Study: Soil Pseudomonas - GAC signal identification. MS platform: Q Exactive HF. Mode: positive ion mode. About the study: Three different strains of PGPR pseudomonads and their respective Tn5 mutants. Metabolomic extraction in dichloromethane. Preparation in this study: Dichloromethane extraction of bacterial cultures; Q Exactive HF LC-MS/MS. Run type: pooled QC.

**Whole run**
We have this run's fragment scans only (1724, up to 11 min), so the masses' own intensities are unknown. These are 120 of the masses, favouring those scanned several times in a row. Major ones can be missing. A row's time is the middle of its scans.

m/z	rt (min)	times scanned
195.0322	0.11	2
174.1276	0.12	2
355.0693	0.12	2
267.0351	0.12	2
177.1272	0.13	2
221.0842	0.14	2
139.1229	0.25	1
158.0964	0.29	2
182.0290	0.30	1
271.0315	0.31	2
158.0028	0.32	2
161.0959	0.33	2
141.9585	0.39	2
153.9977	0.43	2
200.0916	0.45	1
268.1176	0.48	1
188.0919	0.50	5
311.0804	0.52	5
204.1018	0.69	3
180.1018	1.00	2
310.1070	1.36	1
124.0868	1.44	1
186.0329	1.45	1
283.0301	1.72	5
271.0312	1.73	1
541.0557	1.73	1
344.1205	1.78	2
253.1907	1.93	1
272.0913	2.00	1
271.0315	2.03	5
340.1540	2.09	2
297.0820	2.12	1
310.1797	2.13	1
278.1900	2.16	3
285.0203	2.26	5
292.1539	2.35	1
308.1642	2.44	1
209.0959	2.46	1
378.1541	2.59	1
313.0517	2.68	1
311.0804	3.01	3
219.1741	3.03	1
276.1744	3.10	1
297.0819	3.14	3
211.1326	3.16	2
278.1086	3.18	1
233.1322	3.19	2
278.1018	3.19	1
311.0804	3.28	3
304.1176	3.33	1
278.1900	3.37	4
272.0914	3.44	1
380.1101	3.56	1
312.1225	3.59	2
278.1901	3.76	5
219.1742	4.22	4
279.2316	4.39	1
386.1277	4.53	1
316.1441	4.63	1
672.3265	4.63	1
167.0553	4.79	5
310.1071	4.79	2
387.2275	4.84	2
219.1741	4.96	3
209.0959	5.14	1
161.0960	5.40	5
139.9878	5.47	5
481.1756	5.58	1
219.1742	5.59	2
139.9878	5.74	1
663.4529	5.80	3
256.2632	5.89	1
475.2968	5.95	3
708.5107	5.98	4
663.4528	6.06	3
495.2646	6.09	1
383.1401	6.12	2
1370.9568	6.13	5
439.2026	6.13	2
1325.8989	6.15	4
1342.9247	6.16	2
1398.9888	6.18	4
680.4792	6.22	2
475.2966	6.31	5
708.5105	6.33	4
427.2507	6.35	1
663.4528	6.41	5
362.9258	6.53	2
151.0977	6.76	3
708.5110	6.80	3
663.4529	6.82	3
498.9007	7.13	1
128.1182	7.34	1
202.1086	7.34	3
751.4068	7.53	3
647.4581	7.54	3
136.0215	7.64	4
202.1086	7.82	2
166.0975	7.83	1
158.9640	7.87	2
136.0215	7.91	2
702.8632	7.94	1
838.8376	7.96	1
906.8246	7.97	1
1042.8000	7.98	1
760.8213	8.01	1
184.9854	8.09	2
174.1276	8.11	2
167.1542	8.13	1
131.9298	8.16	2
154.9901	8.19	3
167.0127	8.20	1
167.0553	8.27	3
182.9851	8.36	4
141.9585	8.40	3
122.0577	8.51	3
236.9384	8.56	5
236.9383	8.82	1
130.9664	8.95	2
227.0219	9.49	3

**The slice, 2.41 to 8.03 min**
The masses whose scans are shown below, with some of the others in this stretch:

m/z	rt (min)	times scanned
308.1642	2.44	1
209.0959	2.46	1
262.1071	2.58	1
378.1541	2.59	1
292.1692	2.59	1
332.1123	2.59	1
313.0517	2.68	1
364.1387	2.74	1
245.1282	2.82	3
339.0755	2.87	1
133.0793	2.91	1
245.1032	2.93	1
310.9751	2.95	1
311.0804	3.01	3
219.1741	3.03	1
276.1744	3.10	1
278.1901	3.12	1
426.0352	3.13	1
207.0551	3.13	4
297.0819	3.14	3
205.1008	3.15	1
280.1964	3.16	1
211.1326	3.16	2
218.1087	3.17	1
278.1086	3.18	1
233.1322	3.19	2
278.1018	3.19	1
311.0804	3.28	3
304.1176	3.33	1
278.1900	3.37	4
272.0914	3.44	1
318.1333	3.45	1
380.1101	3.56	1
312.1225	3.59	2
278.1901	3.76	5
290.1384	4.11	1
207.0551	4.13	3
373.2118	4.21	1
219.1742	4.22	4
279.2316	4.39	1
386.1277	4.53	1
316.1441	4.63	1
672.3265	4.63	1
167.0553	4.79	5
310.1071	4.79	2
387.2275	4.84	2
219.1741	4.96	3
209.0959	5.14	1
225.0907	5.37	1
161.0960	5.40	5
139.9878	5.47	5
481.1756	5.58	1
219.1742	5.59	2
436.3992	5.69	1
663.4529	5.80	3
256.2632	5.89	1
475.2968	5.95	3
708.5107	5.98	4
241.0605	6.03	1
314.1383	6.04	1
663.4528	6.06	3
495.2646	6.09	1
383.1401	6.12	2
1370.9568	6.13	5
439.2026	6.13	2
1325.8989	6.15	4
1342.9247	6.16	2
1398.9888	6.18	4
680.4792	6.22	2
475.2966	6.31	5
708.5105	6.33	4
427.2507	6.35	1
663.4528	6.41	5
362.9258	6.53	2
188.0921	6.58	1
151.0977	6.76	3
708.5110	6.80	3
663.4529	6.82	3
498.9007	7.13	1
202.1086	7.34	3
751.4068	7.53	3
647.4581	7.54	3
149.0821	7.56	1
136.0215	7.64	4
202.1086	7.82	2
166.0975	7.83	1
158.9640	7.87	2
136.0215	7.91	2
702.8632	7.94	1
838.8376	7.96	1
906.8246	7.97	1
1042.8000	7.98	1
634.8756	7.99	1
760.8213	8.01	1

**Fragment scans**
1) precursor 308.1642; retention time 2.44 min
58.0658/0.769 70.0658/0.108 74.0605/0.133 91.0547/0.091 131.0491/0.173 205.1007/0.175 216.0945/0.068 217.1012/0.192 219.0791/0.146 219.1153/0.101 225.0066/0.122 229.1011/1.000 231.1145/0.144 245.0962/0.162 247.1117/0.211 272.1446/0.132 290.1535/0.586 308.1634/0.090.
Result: Ion C20H22NO2+, likely [M+H]+ of C20H21NO2; structure open.
Peaks: 308.1634 C20H22NO2+ precursor; 290.1535 C20H20NO+ (H2O lost); 272.1446 C20H18N+ (2 H2O lost); 247.1117 C18H15O+ (C2H7NO lost); 245.0962 C18H13O+; 229.1011 C18H13+; 217.1012 C17H13+ (C3H9NO2 lost); 205.1007 C16H13+; 131.0491 C9H7O+; 91.0547 C7H7+; 74.0605 C3H8NO+; 70.0658 C4H8N+; 58.0658 C3H8N+

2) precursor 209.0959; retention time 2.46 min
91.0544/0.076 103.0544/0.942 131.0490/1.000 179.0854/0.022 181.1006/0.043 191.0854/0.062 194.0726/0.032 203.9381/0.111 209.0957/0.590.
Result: Ion C15H13O+, likely [M+H]+ of C15H12O; structure open.
Peaks: 209.0957 C15H13O+ precursor; 191.0854 C15H11+ (H2O lost); 181.1006 C14H13+ (CO lost); 131.0490 C9H7O+ (C6H6 lost); 103.0544 C8H7+; 91.0544 C7H7+
Chance of each structure for C15H12O [M+H]+: Chalcone, O=C(C=Cc1ccccc1)c1ccccc1: 0.09; 3,3-diphenylprop-1-en-1-one, O=C=CC(c1ccccc1)c1ccccc1: 0.08; other: 0.83

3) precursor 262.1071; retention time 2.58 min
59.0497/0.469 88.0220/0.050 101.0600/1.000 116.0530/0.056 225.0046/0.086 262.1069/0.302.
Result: Ion formula probably C14H16NO4+.
Peaks: 262.1069 C14H16NO4+ precursor; 101.0600 C5H9O2+; 59.0497 C3H7O+

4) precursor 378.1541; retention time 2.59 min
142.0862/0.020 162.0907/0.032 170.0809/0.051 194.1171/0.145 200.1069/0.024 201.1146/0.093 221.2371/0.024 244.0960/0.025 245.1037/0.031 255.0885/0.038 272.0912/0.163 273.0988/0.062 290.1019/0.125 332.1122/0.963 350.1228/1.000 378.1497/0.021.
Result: Ion formula probably C19H24NO7+.
Peaks: 350.1228 C17H20NO7+ (C2H4 lost); 332.1122 C17H18NO6+ (C2H6O lost); 290.1019 C15H16NO5+ (C4H8O2 lost); 272.0912 C15H14NO4+; 194.1171 C11H16NO2+; 170.0809 C8H12NO3+

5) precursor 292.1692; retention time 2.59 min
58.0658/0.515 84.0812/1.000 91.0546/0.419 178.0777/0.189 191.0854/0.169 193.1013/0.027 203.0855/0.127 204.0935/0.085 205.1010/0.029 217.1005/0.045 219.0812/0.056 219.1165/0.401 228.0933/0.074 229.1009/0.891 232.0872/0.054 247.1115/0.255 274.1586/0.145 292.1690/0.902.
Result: Ion C20H22NO+, likely [M+H]+ of C20H21NO; structure open.
Peaks: 292.1690 C20H22NO+ precursor; 274.1586 C20H20N+ (H2O lost); 247.1115 C18H15O+ (C2H7N lost); 229.1009 C18H13+; 219.1165 C17H15+ (C3H7NO lost); 219.0812 C16H11O+ (C4H11N lost); 217.1005 C17H13+ (C3H9NO lost); 203.0855 C16H11+ (C4H11NO lost); 191.0854 C15H11+; 178.0777 C14H10+•; 91.0546 C7H7+; 84.0812 C5H10N+; 58.0658 C3H8N+
Chance of each structure for C20H21NO [M+H]+: CN(C)CCC=C1c2ccccc2C2OC2c2ccccc21: 0.24; CN(C)CCC=C1c2ccccc2CC(=O)c2ccccc21 (in silico): 0.14; other: 0.62

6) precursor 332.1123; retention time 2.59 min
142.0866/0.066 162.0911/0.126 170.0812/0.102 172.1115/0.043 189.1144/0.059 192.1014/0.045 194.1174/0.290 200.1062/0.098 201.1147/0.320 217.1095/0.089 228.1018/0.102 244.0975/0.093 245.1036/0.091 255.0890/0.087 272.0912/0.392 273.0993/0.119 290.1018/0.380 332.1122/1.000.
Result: Ion formula probably C17H18NO6+.
Peaks: 332.1122 C17H18NO6+ precursor; 290.1018 C15H16NO5+ (C2H2O lost); 273.0993 C15H15NO4+•; 272.0912 C15H14NO4+ (C2H4O2 lost); 255.0890 C15H13NO3+•; 244.0975 C14H14NO3+ (C3H4O3 lost); 228.1018 C14H14NO2+; 217.1095 C13H15NO2+•; 201.1147 C13H15NO+•; 200.1062 C13H14NO+; 192.1014 C11H14NO2+; 189.1144 C12H15NO+•; 172.1115 C12H14N+; 170.0812 C8H12NO3+; 162.0911 C10H12NO+; 142.0866 C7H12NO2+

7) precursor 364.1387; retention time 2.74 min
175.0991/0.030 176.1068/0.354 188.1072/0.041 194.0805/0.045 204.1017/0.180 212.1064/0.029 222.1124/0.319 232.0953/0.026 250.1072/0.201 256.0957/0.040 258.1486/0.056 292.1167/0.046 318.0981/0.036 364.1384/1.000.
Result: Composition C18H22NO7+; not identified further.
Peaks: 364.1384 C18H22NO7+ precursor; 318.0981 C16H16NO6+ (C2H6O lost); 258.1486 C16H20NO2+; 250.1072 C13H16NO4+; 222.1124 C12H16NO3+; 212.1064 C14H14NO+; 204.1017 C12H14NO2+; 194.0805 C10H12NO3+; 188.1072 C12H14NO+; 176.1068 C11H14NO+

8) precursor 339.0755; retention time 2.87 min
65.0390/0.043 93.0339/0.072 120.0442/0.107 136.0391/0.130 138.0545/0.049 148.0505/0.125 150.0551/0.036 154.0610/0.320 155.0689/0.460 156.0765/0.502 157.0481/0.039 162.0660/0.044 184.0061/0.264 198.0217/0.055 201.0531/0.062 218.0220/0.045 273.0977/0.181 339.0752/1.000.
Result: Ion C13H15N4O5S+, likely [M+H]+ of C13H14N4O5S; structure open.
Peaks: 339.0752 C13H15N4O5S+ precursor; 273.0977 C13H13N4O3+ (H2O2S lost); 201.0531 C10H7N3O2+•; 198.0217 C8H8NO3S+; 184.0061 C7H6NO3S+; 162.0660 C8H8N3O+; 156.0765 C6H10N3O2+; 155.0689 C6H9N3O2+•; 154.0610 C6H8N3O2+; 148.0505 C7H6N3O+; 138.0545 C7H8NO2+; 136.0391 C7H6NO2+; 120.0442 C7H6NO+; 93.0339 C6H5O+; 65.0390 C5H5+
Chance of each structure for C13H14N4O5S [M+H]+: COc1cc(NS(=O)(=O)c2ccc(NC=O)cc2)nc(OC)n1: 0.49; COc1cc(OC)nc(NS(=O)(=O)c2ccc(NC=O)cc2)n1 (in silico): 0.06; other: 0.45

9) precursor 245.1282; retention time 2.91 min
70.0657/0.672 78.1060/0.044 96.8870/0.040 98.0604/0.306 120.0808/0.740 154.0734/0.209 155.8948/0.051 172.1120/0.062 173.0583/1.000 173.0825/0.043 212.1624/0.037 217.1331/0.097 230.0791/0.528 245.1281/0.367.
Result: Ion C14H17N2O2+, likely [M+H]+ of C14H16N2O2; structure open.
Peaks: 245.1281 C14H17N2O2+ precursor; 217.1331 C13H17N2O+ (CO lost); 172.1120 C12H14N+ (C2H3NO2 lost); 154.0734 C7H10N2O2+•; 120.0808 C8H10N+; 98.0604 C5H8NO+; 70.0657 C4H8N+
Chance of each structure: cyclo(L-Phe-D-Pro), O=C1NC(Cc2ccccc2)C(=O)N2CCCC12 as [M+H]+: 0.33; Prolylyphenylalanine, O=C(O)C(Cc1ccccc1)NC(=O)C1CCCN1 as [M+H-H2O]+: 0.04; other: 0.63

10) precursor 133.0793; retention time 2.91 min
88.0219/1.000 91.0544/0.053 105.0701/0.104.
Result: Ion C5H13N2S+, likely [M+H]+ of C5H12N2S; structure open.
Peaks: 88.0219 C3H6NS+ (C2H7N lost)
Chance of each structure for C5H12N2S [M+H]+: Tetramethylthiourea, CN(C)C(=S)N(C)C: 0.43; other: 0.57

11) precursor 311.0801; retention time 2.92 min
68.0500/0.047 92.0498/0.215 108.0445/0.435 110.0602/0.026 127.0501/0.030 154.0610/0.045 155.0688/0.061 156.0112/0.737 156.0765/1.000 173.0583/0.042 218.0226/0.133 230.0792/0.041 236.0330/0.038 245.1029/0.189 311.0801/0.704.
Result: Sulfadimethoxine, C12H14N4O4S, [M+H]+, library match (level 2). SMILES COc1cc(NS(=O)(=O)c2ccc(N)cc2)nc(OC)n1 Ambiguous: Sulfadoxine (COc1ncnc(NS(=O)(=O)c2ccc(N)cc2)c1OC) fits too.
Peaks: 311.0801 C12H15N4O4S+ precursor; 245.1029 C12H13N4O2+ (H2O2S lost); 218.0226 C6H8N3O4S+ (C6H7N lost); 156.0765 C6H10N3O2+; 156.0112 C6H6NO2S+; 154.0610 C6H8N3O2+; 127.0501 C5H7N2O2+; 110.0602 C6H8NO+; 108.0445 C6H6NO+; 92.0498 C6H6N+; 68.0500 C4H6N+

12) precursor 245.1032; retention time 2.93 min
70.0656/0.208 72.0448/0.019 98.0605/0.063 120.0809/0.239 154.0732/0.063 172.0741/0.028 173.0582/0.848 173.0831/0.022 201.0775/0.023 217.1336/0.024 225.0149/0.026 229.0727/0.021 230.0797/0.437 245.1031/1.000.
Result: Composition C12H13N4O2+; not identified further.
Peaks: 245.1031 C12H13N4O2+ precursor; 230.0797 C11H10N4O2+•; 173.0582 C9H7N3O+•; 120.0809 C8H10N+; 98.0605 C5H8NO+; 70.0656 C4H8N+

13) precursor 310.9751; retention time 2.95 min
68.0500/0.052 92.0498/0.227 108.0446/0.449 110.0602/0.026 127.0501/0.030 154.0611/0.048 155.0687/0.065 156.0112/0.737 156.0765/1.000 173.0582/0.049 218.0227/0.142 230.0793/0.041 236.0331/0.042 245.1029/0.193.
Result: Small ions: 108.0446 C6H6NO+, 92.0498 C6H6N+.

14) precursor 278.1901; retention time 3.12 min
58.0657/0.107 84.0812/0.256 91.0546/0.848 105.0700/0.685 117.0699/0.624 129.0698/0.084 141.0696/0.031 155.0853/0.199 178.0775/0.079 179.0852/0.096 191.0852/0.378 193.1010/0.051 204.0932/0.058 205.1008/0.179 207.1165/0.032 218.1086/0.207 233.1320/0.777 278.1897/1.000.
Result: Neutral formula C20H23N ([M+H]+); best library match Amitriptyline, SMILES CN(C)CCC=C1c2ccccc2CCc2ccccc21.
Peaks: 278.1897 C20H24N+ precursor; 233.1320 C18H17+ (C2H7N lost); 218.1086 C17H14+•; 207.1165 C16H15+ (C4H9N lost); 205.1008 C16H13+ (C4H11N lost); 193.1010 C15H13+ (C5H11N lost); 191.0852 C15H11+ (C5H13N lost); 179.0852 C14H11+ (C6H13N lost); 155.0853 C12H11+; 141.0696 C11H9+; 129.0698 C10H9+; 117.0699 C9H9+; 105.0700 C8H9+; 91.0546 C7H7+ benzyl/tropylium; 84.0812 C5H10N+; 58.0657 C3H8N+ dimethyliminium

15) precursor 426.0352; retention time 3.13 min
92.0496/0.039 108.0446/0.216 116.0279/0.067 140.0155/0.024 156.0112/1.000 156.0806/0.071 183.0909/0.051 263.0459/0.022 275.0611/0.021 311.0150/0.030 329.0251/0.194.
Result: Ion C15H16N5O4S3+, likely [M+H]+ of C15H15N5O4S3; structure open.
Peaks: 329.0251 C10H11N5O4S2+•; 156.0806 C11H10N+; 156.0112 C6H6NO2S+; 116.0279 C3H6N3S+; 108.0446 C6H6NO+
Chance of each structure for C15H15N5O4S3 [M+H]+: Cc1nnc(NS(=O)(=O)c2ccc(NS(=O)(=O)c3ccc(N)cc3)cc2)s1 (in silico): 0.22; other: 0.78

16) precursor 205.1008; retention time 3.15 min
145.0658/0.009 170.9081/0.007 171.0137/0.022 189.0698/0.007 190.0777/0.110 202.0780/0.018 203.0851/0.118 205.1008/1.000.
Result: Composition C16H13+; not identified further. May be an in-source fragment.

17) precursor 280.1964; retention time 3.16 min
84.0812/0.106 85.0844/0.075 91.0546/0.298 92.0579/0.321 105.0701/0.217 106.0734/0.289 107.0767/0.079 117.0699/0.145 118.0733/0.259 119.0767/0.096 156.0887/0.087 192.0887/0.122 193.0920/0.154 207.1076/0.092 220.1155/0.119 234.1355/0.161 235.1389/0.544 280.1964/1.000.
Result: Losses from the precursor: C2H7N to 235.1389.

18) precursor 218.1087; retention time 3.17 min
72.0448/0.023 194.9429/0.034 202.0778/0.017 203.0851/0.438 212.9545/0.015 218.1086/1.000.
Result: Candidate ion formulas, none certain: C12H13FN3+, score 0.52. If right, neutral C12H12FN3, [M+H]+.

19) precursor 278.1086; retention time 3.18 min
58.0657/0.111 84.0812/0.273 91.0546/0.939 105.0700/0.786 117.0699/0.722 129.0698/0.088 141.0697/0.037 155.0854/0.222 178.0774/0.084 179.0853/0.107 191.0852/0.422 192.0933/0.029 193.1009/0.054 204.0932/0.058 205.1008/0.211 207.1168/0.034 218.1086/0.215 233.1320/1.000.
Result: No confident match or formula.

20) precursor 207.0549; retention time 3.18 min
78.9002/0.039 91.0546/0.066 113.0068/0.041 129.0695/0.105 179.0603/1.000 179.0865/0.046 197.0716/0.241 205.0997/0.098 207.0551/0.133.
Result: Ion formula probably C13H7N2O+. This scan alone may not settle the call.
Peaks: 207.0551 C13H7N2O+ precursor; 179.0603 C12H7N2+ (CO lost)
Chance of each structure: phenazine-1-carboxylic acid, O=C(O)c1cccc2nc3ccccc3nc12 as [M+H-H2O]+: 0.22; 2-(3-formylinden-1-ylidene)propanedinitrile, N#CC(C#N)=C1C=C(C=O)c2ccccc21 as [M+H]+: 0.04; other: 0.74

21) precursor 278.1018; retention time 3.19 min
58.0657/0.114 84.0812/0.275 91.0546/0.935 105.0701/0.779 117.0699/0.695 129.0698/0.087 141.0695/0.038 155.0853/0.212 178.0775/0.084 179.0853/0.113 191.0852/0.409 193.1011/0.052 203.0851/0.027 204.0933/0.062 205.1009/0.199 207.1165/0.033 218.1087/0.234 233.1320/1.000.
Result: Small ions: 129.0698 C10H9+, 117.0699 C9H9+, 105.0701 C8H9+, 91.0546 C7H7+, 84.0812 C5H10N+.

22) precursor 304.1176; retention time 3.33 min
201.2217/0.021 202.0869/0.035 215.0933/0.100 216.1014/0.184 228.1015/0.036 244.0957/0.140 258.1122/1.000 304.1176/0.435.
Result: Ion C16H18NO5+, likely [M+H]+ of C16H17NO5; structure open.
Peaks: 304.1176 C16H18NO5+ precursor; 258.1122 C15H16NO3+ (CH2O2 lost); 216.1014 C13H14NO2+ (C3H4O3 lost)

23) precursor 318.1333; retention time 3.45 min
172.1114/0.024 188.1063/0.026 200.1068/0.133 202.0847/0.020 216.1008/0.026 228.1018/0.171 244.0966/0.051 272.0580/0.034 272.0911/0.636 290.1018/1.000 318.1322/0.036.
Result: Ion C17H20NO5+, likely [M+H]+ of C17H19NO5; structure open.
Peaks: 318.1322 C17H20NO5+ precursor; 290.1018 C15H16NO5+ (C2H4 lost); 272.0911 C15H14NO4+ (C2H6O lost); 244.0966 C14H14NO3+ (C3H6O2 lost); 228.1018 C14H14NO2+ (C3H6O3 lost); 200.1068 C13H14NO+

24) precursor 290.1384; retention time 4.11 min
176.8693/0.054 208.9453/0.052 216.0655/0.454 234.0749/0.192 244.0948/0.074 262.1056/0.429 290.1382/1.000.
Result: Ion formula probably C16H20NO4+. This ion alone may not settle the call.

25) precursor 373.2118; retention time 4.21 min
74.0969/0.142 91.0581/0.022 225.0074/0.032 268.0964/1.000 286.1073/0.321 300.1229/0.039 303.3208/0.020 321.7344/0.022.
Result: Small ions: 74.0969 C4H12N+. Candidate ion formulas, none certain: C21H29N2O4+, score 0.35.

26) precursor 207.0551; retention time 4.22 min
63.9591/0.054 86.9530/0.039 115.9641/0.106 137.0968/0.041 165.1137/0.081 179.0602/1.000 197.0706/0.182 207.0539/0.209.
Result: Tentatively phenazine-1-carboxylic acid, O=C(O)c1cccc2nc3ccccc3nc12 (C13H8N2O2, [M+H-H2O]+). This ion alone may not settle the call.
Peaks: 207.0539 C13H7N2O+ precursor; 179.0602 C12H7N2+ (CO lost)

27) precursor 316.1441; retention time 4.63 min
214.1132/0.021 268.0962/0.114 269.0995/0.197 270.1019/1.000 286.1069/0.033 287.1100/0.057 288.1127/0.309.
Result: Losses from the precursor: C2H4 to 288.1127, C2H6O to 270.1019.

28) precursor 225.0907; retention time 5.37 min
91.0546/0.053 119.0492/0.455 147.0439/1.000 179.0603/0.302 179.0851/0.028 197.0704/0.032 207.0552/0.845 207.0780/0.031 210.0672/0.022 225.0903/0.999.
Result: Tentatively 4-Hydroxychalcone, O=C(C=Cc1ccc(O)cc1)c1ccccc1 or a related isomer (C15H12O2, [M+H]+).
Peaks: 225.0903 C15H13O2+ precursor; 147.0439 C9H7O2+ (C6H6 lost); 119.0492 C8H7O+; 91.0546 C7H7+
Chance of each structure for C15H12O2 [M+H]+: 4-Hydroxychalcone, O=C(C=Cc1ccc(O)cc1)c1ccccc1: 0.10; 3-methyl-3-phenyl-1-benzofuran-2-one, CC1(c2ccccc2)C(=O)Oc2ccccc21: 0.04; 3-(3-hydroxyphenyl)-1-phenylprop-2-en-1-one, O=C(C=Cc1cccc(O)c1)c1ccccc1: 0.03; other: 0.83

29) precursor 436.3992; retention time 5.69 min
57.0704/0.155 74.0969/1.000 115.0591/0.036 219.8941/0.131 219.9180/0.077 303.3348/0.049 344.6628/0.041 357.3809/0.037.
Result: Small ions: 74.0969 C4H12N+, 57.0704 C4H9+.

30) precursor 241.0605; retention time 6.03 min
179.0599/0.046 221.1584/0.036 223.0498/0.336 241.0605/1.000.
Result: Ion C13H9N2O3+, likely [M+H]+ of C13H8N2O3; structure open.
Peaks: 241.0605 C13H9N2O3+ precursor; 223.0498 C13H7N2O2+ (H2O lost); 179.0599 C12H7N2+ (CH2O3 lost)
Chance of each structure for C13H8N2O3 [M+H]+: 6-hydroxyphenazine-1-carboxylic acid, O=C(O)c1cccc2nc3c(O)cccc3nc12: 0.13; 1-Phenazinecarboxylic acid 5-oxide, O=C(O)c1cccc2c1nc1ccccc1[n+]2[O-]: 0.05; 9-hydroxyphenazine-1-carboxylic acid, O=C(O)c1cccc2nc3cccc(O)c3nc12: 0.05; other: 0.77

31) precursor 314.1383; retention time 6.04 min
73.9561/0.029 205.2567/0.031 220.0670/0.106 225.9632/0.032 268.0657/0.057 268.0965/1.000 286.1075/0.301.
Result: Likely Coumarin 314, CCOC(=O)c1cc2cc3c4c(c2oc1=O)CCCN4CCC3 (C18H19NO4, [M+H]+).
Peaks: 286.1075 C16H16NO4+ (C2H4 lost); 268.0965 C16H14NO3+ (C2H6O lost)
Chance of each structure for C18H19NO4 [M+H]+: Coumarin 314, CCOC(=O)c1cc2cc3c4c(c2oc1=O)CCCN4CCC3: 0.83; other: 0.17

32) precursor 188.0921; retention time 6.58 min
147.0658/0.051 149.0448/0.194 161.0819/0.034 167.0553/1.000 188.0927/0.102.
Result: Reads as siloxane background ion.

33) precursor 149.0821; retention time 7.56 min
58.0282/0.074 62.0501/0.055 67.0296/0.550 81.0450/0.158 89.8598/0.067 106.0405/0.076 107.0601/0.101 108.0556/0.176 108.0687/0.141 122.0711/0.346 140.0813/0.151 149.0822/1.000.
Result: Composition C7H9N4+; not identified further.
Peaks: 149.0822 C7H9N4+ precursor; 122.0711 C6H8N3+ (HCN lost); 108.0687 C6H8N2+•; 108.0556 C5H6N3+ (C2H3N lost); 107.0601 C6H7N2+ (CH2N2 lost); 106.0405 C5H4N3+ (C2H5N lost); 81.0450 C4H5N2+ (C3H4N2 lost); 67.0296 C3H3N2+ (C4H6N2 lost)

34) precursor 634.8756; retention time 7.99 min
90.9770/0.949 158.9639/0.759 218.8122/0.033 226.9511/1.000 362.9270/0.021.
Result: Reads as salt cluster ion.

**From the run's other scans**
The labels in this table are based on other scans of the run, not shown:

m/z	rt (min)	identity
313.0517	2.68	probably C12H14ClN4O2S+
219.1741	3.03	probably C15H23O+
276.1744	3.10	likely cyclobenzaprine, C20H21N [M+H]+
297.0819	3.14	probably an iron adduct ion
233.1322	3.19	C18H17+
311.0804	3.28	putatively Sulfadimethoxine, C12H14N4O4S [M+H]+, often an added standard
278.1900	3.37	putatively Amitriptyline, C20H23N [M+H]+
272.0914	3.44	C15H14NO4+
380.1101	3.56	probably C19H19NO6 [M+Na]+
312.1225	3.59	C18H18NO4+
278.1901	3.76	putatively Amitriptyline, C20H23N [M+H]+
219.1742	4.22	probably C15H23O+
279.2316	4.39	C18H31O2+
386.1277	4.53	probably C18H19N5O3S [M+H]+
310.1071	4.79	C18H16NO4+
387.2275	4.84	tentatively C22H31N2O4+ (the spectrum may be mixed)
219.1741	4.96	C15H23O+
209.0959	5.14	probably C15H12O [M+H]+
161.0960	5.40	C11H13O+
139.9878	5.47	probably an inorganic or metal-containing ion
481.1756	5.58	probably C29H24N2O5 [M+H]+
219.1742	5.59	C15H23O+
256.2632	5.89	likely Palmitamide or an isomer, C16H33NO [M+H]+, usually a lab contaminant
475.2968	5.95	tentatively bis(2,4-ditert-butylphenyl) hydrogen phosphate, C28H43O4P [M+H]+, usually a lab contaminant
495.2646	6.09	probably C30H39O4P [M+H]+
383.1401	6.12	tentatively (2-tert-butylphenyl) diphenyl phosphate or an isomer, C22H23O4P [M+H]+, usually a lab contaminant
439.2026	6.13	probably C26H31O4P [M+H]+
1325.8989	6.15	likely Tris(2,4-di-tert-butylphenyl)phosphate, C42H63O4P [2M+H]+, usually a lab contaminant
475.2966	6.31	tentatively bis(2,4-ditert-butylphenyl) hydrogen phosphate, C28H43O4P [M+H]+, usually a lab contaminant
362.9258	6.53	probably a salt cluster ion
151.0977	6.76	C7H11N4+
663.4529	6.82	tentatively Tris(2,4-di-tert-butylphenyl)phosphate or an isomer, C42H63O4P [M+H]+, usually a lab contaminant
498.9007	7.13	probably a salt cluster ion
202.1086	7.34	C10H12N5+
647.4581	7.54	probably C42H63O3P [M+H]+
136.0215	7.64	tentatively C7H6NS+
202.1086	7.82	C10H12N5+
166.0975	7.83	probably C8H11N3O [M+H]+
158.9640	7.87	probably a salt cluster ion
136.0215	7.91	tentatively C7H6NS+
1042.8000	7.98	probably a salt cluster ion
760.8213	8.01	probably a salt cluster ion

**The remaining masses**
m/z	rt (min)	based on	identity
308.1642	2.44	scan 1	probably C20H21NO2 [M+H]+
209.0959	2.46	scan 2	probably C15H12O [M+H]+
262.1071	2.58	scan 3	tentatively C14H16NO4+
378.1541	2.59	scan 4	tentatively C19H24NO7+
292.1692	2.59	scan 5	probably C20H21NO [M+H]+
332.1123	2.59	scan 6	tentatively C17H18NO6+
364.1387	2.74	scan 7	C18H22NO7+
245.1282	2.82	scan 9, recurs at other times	probably C14H16N2O2 [M+H]+ (perhaps background, or a peak's tail)
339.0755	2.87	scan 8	probably C13H14N4O5S [M+H]+
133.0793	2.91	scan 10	probably C5H12N2S [M+H]+
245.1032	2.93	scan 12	C12H13N4O2+
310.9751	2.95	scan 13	unlabelled
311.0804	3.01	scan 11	putatively Sulfadimethoxine or an isomer, C12H14N4O4S [M+H]+, often an added standard
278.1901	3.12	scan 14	putatively Amitriptyline, C20H23N [M+H]+
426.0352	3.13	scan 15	probably C15H15N5O4S3 [M+H]+
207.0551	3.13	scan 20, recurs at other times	tentatively C13H7N2O+ (perhaps background, or a peak's tail)
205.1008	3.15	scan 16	probably C16H13+
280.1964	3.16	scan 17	unlabelled
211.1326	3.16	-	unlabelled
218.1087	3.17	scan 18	unlabelled
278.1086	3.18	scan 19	unlabelled
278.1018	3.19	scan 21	unlabelled
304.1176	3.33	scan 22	probably C16H17NO5 [M+H]+
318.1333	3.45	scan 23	probably C17H19NO5 [M+H]+
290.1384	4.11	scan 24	tentatively C16H20NO4+
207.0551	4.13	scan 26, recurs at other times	tentatively phenazine-1-carboxylic acid, C13H8N2O2 [M+H-H2O]+ (perhaps background, or a peak's tail)
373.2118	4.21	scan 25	unlabelled
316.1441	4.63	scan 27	unlabelled
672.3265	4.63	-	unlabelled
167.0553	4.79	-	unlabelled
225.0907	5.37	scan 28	tentatively 4-Hydroxychalcone or an isomer, C15H12O2 [M+H]+
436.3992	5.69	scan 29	unlabelled
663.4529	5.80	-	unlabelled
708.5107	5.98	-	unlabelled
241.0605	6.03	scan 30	probably C13H8N2O3 [M+H]+
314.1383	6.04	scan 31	likely Coumarin 314, C18H19NO4 [M+H]+, usually a lab contaminant
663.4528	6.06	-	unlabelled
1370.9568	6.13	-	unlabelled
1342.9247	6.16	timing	probably [2M+NH4]+ of the molecule that gives 1325.8989 (likely Tris(2,4-di-tert-butylphenyl)phosphate), usually a lab contaminant
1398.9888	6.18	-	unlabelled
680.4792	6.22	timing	probably [M+NH4]+ of the molecule that gives 1325.8989 (likely Tris(2,4-di-tert-butylphenyl)phosphate), usually a lab contaminant
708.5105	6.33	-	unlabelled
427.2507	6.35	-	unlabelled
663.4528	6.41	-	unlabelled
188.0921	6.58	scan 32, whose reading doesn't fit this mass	unlabelled
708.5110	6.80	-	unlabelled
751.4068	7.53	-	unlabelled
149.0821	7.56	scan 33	C7H9N4+
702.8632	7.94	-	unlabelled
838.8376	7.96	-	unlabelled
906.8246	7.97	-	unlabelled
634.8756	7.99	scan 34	probably a salt cluster ion

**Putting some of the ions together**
- At 6.15 min, 3 masses probably come from one molecule, likely Tris(2,4-di-tert-butylphenyl)phosphate (C42H63O4P), usually a lab contaminant: 1325.8989 [2M+H]+, 680.4792 [M+NH4]+ and 1342.9247 [2M+NH4]+.